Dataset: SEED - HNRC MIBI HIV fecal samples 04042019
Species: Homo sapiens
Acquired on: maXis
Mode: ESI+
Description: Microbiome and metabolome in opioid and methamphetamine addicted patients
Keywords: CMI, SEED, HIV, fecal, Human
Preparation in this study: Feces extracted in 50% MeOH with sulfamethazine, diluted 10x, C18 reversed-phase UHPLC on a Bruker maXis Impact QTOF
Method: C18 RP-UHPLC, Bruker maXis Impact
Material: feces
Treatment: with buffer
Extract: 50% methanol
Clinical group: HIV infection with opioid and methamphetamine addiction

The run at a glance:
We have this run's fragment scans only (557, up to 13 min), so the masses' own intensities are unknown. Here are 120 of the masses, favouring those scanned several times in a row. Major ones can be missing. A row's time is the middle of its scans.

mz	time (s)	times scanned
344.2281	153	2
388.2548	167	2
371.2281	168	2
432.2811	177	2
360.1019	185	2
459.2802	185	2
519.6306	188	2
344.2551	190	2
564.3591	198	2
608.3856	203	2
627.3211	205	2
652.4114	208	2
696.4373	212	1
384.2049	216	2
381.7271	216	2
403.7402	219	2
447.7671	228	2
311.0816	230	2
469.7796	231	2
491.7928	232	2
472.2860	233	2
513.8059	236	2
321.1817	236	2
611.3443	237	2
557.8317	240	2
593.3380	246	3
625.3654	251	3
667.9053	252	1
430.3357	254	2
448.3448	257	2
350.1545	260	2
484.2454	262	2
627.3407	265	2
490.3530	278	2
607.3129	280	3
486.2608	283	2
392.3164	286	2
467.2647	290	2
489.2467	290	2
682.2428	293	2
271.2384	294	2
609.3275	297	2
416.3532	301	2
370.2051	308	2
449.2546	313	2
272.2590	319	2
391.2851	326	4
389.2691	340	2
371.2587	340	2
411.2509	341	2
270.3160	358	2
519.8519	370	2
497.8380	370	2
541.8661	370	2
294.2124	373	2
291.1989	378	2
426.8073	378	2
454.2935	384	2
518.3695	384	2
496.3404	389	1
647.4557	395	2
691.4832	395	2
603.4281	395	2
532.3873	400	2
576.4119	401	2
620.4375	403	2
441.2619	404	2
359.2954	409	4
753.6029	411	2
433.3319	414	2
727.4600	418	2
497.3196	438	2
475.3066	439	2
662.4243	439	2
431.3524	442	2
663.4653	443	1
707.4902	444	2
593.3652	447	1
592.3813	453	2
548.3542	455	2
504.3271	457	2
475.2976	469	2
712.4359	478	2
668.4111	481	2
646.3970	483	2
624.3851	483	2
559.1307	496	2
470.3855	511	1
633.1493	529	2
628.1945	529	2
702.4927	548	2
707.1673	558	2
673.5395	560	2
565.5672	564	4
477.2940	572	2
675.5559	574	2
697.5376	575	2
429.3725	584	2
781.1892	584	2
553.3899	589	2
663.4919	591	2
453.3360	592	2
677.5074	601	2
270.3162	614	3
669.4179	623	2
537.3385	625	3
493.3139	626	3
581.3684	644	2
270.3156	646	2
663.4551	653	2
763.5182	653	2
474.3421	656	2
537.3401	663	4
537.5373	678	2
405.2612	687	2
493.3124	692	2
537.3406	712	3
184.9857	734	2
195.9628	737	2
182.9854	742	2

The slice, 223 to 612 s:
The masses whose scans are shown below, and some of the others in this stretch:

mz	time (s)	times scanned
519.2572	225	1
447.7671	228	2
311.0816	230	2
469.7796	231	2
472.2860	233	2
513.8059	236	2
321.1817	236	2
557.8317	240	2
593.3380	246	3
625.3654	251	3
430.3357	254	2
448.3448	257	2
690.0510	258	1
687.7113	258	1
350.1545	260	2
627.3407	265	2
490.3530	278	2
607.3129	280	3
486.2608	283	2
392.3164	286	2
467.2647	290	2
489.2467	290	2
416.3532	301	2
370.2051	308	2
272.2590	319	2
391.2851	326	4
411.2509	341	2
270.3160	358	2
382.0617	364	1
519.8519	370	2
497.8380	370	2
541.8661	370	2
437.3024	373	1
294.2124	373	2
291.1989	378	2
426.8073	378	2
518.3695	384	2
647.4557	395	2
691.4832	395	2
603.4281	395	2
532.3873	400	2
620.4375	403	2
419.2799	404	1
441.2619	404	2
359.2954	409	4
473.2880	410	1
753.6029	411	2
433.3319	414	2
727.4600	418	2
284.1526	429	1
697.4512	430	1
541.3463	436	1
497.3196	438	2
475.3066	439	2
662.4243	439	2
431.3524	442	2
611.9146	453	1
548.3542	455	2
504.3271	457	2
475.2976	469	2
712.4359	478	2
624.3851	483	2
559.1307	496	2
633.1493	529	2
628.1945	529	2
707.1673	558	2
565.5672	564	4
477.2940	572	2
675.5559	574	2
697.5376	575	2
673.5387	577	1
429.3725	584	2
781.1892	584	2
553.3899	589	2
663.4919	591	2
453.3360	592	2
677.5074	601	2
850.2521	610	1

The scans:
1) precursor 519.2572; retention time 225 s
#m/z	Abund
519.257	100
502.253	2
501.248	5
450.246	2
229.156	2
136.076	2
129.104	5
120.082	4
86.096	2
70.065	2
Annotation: Precursor loses H2O to 501.248. Small ions: 136.076 C8H10NO+, 86.096 C5H12N+, 70.065 C4H8N+.

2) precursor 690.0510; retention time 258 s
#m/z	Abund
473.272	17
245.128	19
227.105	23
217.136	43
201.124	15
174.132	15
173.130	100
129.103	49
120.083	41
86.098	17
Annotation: No confident match or formula.

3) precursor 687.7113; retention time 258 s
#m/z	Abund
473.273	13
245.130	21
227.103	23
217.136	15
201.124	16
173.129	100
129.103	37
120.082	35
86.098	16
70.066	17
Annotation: Small ions: 173.129 C8H17N2O2+, 129.103 C6H13N2O+, 120.082 C8H10N+.

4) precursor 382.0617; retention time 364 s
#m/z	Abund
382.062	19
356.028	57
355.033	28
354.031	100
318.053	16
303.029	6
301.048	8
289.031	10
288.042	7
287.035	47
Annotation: [M+H]+ of C18H17Cl2NO4; best candidate, uncertain: Dehydrofelodipine, CCOC(=O)c1c(C)nc(C)c(C(=O)OC)c1-c1cccc(Cl)c1Cl.
Fragment ions:
287.035 C15H10ClNO3+•
318.053 C16H13ClNO4+ loss of C2H5Cl
354.031 C16H14Cl2NO4+ loss of C2H4
382.062 precursor

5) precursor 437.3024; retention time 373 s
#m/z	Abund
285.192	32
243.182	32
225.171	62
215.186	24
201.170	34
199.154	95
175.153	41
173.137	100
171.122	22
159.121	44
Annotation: Best ion formula, uncertain: C27H42NaO3+. This ion alone may not settle the call. Much of the strong signal is not assigned to this ion.

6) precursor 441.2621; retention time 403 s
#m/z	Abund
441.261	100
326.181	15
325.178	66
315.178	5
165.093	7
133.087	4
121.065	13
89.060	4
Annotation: [M+Na]+ of C25H38O5; best candidate, uncertain: Simvastatin, CCC(C)(C)C(=O)OC1CC(C)C=C2C=CC(C)C(CCC3CC(O)CC(=O)O3)C21. Class: Lactones.
Possible structures for C25H38O5 [M+Na]+ (probability):
55% Simvastatin, CCC(C)(C)C(=O)OC1CC(C)C=C2C=CC(C)C(CCC3CC(O)CC(=O)O3)C21
12% CCC(CC)C(=O)OC1CC(C)C=C2C=CC(C)C(CCC3CC(O)CC(=O)O3)C21
5% CCC(C)(C)C(=O)OC1CC(C)C=C2C=CCC(C)(CCC3CC(O)CC(=O)O3)C21
28% not listed
Fragment ions:
121.065 C8H9O+
325.178 C19H26NaO3+
441.261 precursor

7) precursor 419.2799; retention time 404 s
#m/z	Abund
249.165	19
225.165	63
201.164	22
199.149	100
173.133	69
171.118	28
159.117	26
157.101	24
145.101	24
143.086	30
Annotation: Appears at about the same time as scan 6, and together they fit one molecule, C25H38O5, as [M+Na]+ there and [M+H]+ here. [M+H]+ of Simvastatin (C25H38O5); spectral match. CCC(C)(C)C(=O)OC1CC(C)C=C2C=CC(C)C(CCC3CC(O)CC(=O)O3)C21. (Organoheterocyclic compounds > Lactones).
Fragment ions:
143.086 C11H11+
145.101 C11H13+
157.101 C12H13+
159.117 C12H15+
171.118 C13H15+
173.133 C13H17+
199.149 C15H19+
201.164 C15H21+
225.165 C17H21+

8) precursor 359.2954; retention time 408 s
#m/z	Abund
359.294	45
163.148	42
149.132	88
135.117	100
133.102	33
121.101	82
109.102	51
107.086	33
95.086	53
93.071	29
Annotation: [M+H-H2O]+ of C24H40O3; best candidate, uncertain: Lithocholic acid, CC(CCC(=O)O)C1CCC2C3CCC4CC(O)CCC4(C)C3CCC12C. Class: Steroids and steroid derivatives.
Possible structures for C24H40O3 [M+H-H2O]+ (probability):
59% Lithocholic acid, CC(CCC(=O)O)C1CCC2C3CCC4CC(O)CCC4(C)C3CCC12C
4% CC(CCC(=O)O)C1CCC2C3CCC4CCCC(O)C4(C)C3CCC12C
3% 7alpha-Hydroxy-5beta-cholan-24-oic Acid, CC(CCC(=O)O)C1CCC2C3C(O)CC4CCCCC4(C)C3CCC12C
34% not listed
Fragment ions:
93.071 C7H9+
95.086 C7H11+
107.086 C8H11+
109.102 C8H13+
121.101 C9H13+
133.102 C10H13+
135.117 C10H15+
149.132 C11H17+
163.148 C12H19+
359.294 precursor

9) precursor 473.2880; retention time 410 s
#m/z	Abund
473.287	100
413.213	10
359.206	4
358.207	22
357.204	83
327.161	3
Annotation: Best ion formula, uncertain: C26H42NaO6+.
Possible structures for C26H42O6 [M+Na]+ (probability):
28% CCC(C)(C)C(=O)OC1CC(C)C=C2C=CC(C)C(CCC(O)CC(O)CC(=O)OC)C21
6% CCC(C)(C)C(=O)OC1CC(C)C=C2C=CC(C)C(CCC(O)CC(O)C(C)C(=O)O)C21
66% not listed
Fragment ions:
357.204 C20H30NaO4+
473.287 precursor

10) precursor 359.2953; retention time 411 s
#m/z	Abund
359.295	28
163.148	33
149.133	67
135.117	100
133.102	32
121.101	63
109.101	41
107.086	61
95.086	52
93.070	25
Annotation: [M+H-H2O]+ of C24H40O3; best candidate, uncertain: Lithocholic acid, CC(CCC(=O)O)C1CCC2C3CCC4CC(O)CCC4(C)C3CCC12C. Class: Steroids and steroid derivatives.
Possible structures for C24H40O3 [M+H-H2O]+ (probability):
60% Lithocholic acid, CC(CCC(=O)O)C1CCC2C3CCC4CC(O)CCC4(C)C3CCC12C
4% CC(CCC(=O)O)C1CCC2C3CCC4CCCC(O)C4(C)C3CCC12C
3% 7alpha-Hydroxy-5beta-cholan-24-oic Acid, CC(CCC(=O)O)C1CCC2C3C(O)CC4CCCCC4(C)C3CCC12C
33% not listed
Fragment ions:
93.070 C7H9+
95.086 C7H11+
107.086 C8H11+
109.101 C8H13+
121.101 C9H13+
133.102 C10H13+
135.117 C10H15+
149.133 C11H17+
163.148 C12H19+
359.295 precursor

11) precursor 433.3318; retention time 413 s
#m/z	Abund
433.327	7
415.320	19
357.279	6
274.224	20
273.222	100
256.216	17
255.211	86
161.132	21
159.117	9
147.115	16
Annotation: Tentatively Barbourgenin, CC1C2C(CC3C4CCC5CC(O)CCC5(C)C4CCC32C)OC12CCC(CO)CO2 or a related isomer (C27H44O4, [M+H]+).
Fragment ions:
159.117 C12H15+
161.132 C12H17+
255.211 C19H27+
273.222 C19H29O+
357.279 C24H37O2+ loss of C3H8O2
415.320 C27H43O3+ loss of H2O
433.327 precursor

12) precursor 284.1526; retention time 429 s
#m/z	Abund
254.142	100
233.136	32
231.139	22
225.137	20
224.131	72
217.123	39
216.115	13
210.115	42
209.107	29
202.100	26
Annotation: Precursor loses CH2O to 254.142, C2H4O2 to 224.131.

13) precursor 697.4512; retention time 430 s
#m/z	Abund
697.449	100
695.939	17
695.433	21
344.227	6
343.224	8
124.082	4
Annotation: Best ion formula, uncertain: C36H66NaO11+. This ion alone may not settle the call.

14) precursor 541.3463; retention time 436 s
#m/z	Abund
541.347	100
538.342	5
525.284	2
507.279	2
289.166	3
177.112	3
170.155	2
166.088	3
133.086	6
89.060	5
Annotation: Small ions: 133.086 C6H13O3+, 89.060 C4H9O2+.

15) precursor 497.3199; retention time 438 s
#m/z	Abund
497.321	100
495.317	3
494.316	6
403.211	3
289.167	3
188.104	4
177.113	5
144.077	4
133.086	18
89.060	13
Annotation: Small ions: 144.077 C5H10N3O2+, 133.086 C6H13O3+, 89.060 C4H9O2+.

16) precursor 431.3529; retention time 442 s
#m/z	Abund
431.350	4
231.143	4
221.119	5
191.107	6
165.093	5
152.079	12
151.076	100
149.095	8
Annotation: Likely formula C28H46O3 ([M+H]+, ion C28H47O3+). Class: Prenol lipids. This scan alone may not settle the call.
Possible structures for C28H46O3 [M+H]+ (probability):
7% Cc1c(O)cc2c(c1C)OC(C)(C(=O)CCC(C)CCCC(C)CCCC(C)C)CC2 (in silico)
4% Cc1c(O)cc2c(c1C)OC(C)(CCCC(C)CCCC(C)CCCC(C)C)CC2=O
89% not listed
Fragment ions:
151.076 C9H11O2+
191.107 C12H15O2+
431.350 precursor

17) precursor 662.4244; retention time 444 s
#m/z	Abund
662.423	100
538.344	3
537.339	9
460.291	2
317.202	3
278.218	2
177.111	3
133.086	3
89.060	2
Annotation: Small ions: 133.086 C6H13O3+, 89.060 C4H9O2+.

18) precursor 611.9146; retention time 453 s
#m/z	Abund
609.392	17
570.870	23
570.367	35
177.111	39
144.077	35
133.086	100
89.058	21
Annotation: Small ions: 144.077 C5H10N3O2+, 133.086 C6H13O3+.

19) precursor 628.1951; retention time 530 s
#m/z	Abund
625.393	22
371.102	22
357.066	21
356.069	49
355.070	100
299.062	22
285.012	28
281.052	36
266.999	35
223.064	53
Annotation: Unknown.

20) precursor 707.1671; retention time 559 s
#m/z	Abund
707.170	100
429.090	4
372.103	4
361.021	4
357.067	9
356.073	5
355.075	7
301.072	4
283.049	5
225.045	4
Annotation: Reads as siloxane background ion. This scan alone may not settle the call.

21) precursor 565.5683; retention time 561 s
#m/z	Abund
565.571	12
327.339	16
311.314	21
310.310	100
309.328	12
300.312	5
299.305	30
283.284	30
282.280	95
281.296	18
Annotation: Likely N-[2-(hexadecanoylamino)ethyl]octadecanamide, CCCCCCCCCCCCCCCCCC(=O)NCCNC(=O)CCCCCCCCCCCCCCC or a close isomer (C36H72N2O2, [M+H]+). Class: Fatty Acyls.
Fragment ions:
281.296 C18H37N2+
282.280 C18H36NO+
309.328 C20H41N2+
310.310 C20H40NO+
565.571 precursor

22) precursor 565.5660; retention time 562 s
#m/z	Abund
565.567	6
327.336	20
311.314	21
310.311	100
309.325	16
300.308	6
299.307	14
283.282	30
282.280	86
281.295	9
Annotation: Likely N-[2-(hexadecanoylamino)ethyl]octadecanamide, CCCCCCCCCCCCCCCCCC(=O)NCCNC(=O)CCCCCCCCCCCCCCC or a close isomer (C36H72N2O2, [M+H]+). Class: Fatty Acyls.
Fragment ions:
281.295 C18H37N2+
282.280 C18H36NO+
310.311 C20H40NO+
565.567 precursor

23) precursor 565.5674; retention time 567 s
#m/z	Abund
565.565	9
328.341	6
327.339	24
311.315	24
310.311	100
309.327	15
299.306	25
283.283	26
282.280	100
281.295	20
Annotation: Likely N-[2-(hexadecanoylamino)ethyl]octadecanamide, CCCCCCCCCCCCCCCCCC(=O)NCCNC(=O)CCCCCCCCCCCCCCC or a close isomer (C36H72N2O2, [M+H]+). Class: Fatty Acyls.
Fragment ions:
281.295 C18H37N2+
282.280 C18H36NO+
299.306 C18H39N2O+
309.327 C20H41N2+
310.311 C20H40NO+
327.339 C20H43N2O+
565.565 precursor

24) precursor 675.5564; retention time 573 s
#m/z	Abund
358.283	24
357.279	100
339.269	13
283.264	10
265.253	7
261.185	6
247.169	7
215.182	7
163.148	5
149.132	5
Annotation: Likely formula C42H74O6 ([M+H]+, ion C42H75O6+). Class: Steroids and steroid derivatives.
Possible structures for C42H74O6 [M+H]+ (probability):
8% CCCCCCC(O)CCCCCCCCCCC(=O)OC1CCC2(C)C(CCC3C2CC(O)C2(C)C(C(C)CCC(=O)O)CCC32)C1 (in silico)
6% CCCCCCC(O)CCCCCCCCCCC(=O)OC1CCC2(C)C(C1)CC(O)C1C2CCC2(C)C(C(C)CCC(=O)O)CCC12 (in silico)
86% not listed
Fragment ions:
163.148 C12H19+
247.169 C16H23O2+
261.185 C17H25O2+
265.253 C18H33O+
283.264 C18H35O2+
339.269 C24H35O+
357.279 C24H37O2+

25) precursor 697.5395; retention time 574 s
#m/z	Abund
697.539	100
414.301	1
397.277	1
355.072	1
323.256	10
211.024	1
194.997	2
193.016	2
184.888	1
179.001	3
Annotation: Elutes with scan 24, and together they fit one molecule, C42H74O6, as [M+H]+ there and [M+Na]+ here. So this ion is probably C42H74NaO6+.

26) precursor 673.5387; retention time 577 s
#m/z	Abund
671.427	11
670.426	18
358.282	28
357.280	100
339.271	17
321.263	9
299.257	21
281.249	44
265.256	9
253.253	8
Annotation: The ion is C42H73O6+. This scan alone may not settle the call.

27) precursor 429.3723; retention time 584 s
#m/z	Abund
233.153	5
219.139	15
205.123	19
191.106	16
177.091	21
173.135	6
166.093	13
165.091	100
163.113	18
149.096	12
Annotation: Likely formula C29H48O2 ([M+H]+, ion C29H49O2+). Class: Prenol lipids.
Fragment ions:
149.096 C10H13O+
163.113 C11H15O+
165.091 C10H13O2+
177.091 C11H13O2+
191.106 C12H15O2+
205.123 C13H17O2+
219.139 C14H19O2+

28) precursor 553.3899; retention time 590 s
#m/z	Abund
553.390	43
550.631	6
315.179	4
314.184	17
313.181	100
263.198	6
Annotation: Likely formula C30H58O5S ([M+Na]+, ion C30H58NaO5S+).
Possible structures for C30H58O5S [M+Na]+ (probability):
37% Didodecyl 3,3'-sulphinylbispropionate, CCCCCCCCCCCCOC(=O)CC[S+]([O-])CCC(=O)OCCCCCCCCCCCC
63% not listed
Fragment ions:
263.198 C15H28NaO2+
313.181 C15H30NaO3S+
553.390 precursor

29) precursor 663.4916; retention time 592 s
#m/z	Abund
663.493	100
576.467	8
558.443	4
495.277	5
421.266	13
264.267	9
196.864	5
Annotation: The ion is C36H68N2NaO7+. This scan alone may not settle the call.

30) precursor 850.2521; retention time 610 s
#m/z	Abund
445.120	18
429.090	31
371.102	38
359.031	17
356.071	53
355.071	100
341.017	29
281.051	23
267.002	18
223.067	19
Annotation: Not annotated.

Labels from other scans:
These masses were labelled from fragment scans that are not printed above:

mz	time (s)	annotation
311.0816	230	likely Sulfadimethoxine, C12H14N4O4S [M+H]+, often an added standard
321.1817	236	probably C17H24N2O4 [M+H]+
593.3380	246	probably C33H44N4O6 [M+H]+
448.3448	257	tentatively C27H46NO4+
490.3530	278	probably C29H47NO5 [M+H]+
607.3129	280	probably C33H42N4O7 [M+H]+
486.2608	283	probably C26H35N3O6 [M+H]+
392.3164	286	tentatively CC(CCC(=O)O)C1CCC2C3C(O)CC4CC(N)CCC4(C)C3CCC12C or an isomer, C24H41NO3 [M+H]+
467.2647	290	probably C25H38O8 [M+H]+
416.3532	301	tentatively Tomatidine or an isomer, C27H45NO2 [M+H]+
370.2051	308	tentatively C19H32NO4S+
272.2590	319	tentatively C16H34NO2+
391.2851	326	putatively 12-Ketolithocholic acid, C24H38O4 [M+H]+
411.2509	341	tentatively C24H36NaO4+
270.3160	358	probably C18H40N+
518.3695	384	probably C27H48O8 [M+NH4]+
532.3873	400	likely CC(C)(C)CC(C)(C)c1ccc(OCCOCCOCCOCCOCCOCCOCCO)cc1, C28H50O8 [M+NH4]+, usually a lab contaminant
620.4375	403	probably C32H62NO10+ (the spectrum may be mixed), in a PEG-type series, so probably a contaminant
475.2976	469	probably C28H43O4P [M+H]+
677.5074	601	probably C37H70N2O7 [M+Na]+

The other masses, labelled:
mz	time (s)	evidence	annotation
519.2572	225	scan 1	unlabelled
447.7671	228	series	probably a PEG-type polymer or detergent, one of a series 44.026 Da apart in neutral mass
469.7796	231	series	probably a PEG-type polymer or detergent, one of a series 44.026 Da apart in neutral mass
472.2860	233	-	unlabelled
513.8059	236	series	probably a PEG-type polymer or detergent, one of a series 44.026 Da apart in neutral mass
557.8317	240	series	probably a PEG-type polymer or detergent, one of a series 44.026 Da apart in neutral mass
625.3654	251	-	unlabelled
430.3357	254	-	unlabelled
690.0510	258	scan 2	unlabelled
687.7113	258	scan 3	unlabelled
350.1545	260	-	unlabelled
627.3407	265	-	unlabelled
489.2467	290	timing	probably [M+Na]+ of the molecule that gives 467.2647 (C25H38O8)
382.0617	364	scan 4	tentatively Dehydrofelodipine, C18H17Cl2NO4 [M+H]+
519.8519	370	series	probably a PEG-type polymer or detergent, one of a series 44.026 Da apart in neutral mass
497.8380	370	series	probably a PEG-type polymer or detergent, one of a series 44.026 Da apart in neutral mass
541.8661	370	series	probably a PEG-type polymer or detergent, one of a series 44.026 Da apart in neutral mass
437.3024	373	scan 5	tentatively C27H42NaO3+ (the spectrum may be mixed)
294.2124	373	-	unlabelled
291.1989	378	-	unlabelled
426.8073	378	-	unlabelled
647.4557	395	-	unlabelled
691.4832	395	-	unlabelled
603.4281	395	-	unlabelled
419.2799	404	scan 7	putatively Simvastatin, C25H38O5 [M+H]+
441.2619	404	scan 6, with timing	probably [M+Na]+ of the molecule that gives 419.2799 (putatively Simvastatin)
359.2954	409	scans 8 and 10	tentatively Lithocholic acid, C24H40O3 [M+H-H2O]+
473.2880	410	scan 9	tentatively C26H42NaO6+
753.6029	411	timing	probably [2M+H]+ of the molecule that gives 359.2954 (tentatively Lithocholic acid)
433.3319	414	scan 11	tentatively Barbourgenin or an isomer, C27H44O4 [M+H]+
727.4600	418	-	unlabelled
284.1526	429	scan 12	unlabelled
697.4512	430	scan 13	tentatively C36H66NaO11+
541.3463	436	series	probably a PEG-type polymer or detergent, one of a series 44.026 Da apart in neutral mass
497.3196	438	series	probably a PEG-type polymer or detergent, one of a series 44.026 Da apart in neutral mass
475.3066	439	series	probably a PEG-type polymer or detergent, one of a series 44.026 Da apart in neutral mass
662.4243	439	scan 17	unlabelled
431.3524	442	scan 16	probably C28H46O3 [M+H]+
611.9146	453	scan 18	unlabelled
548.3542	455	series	probably a PEG-type polymer or detergent, one of a series 44.026 Da apart in neutral mass
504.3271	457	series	probably a PEG-type polymer or detergent, one of a series 44.026 Da apart in neutral mass
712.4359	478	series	probably a PEG-type polymer or detergent, one of a series 44.026 Da apart in neutral mass
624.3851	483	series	probably a PEG-type polymer or detergent, one of a series 44.026 Da apart in neutral mass
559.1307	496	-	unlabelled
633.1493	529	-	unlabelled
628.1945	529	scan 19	unlabelled
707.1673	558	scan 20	probably a siloxane background ion
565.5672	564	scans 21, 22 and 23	likely N-[2-(hexadecanoylamino)ethyl]octadecanamide or an isomer, C36H72N2O2 [M+H]+, usually a lab contaminant
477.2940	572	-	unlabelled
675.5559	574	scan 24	probably C42H74O6 [M+H]+
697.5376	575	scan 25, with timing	probably [M+Na]+ of the molecule that gives 675.5559 (C42H74O6)
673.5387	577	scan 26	probably C42H73O6+
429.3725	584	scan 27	probably C29H48O2 [M+H]+
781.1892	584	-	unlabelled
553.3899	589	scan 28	probably C30H58O5S [M+Na]+
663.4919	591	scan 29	probably C36H68N2NaO7+
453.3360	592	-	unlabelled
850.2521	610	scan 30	unlabelled

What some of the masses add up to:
- At 290 s, 2 masses probably come from one molecule, C25H38O8: 467.2647 [M+H]+ and 489.2467 [M+Na]+.
- At 404 s, 2 masses probably come from one molecule, putatively Simvastatin (C25H38O5): 419.2799 [M+H]+ and 441.2619 [M+Na]+.
- At 409 s, 2 masses probably come from one molecule, tentatively Lithocholic acid (C24H40O3): 359.2954 [M+H-H2O]+ and 753.6029 [2M+H]+.
- At 574 s, 2 masses probably come from one molecule, C42H74O6: 675.5559 [M+H]+ and 697.5376 [M+Na]+.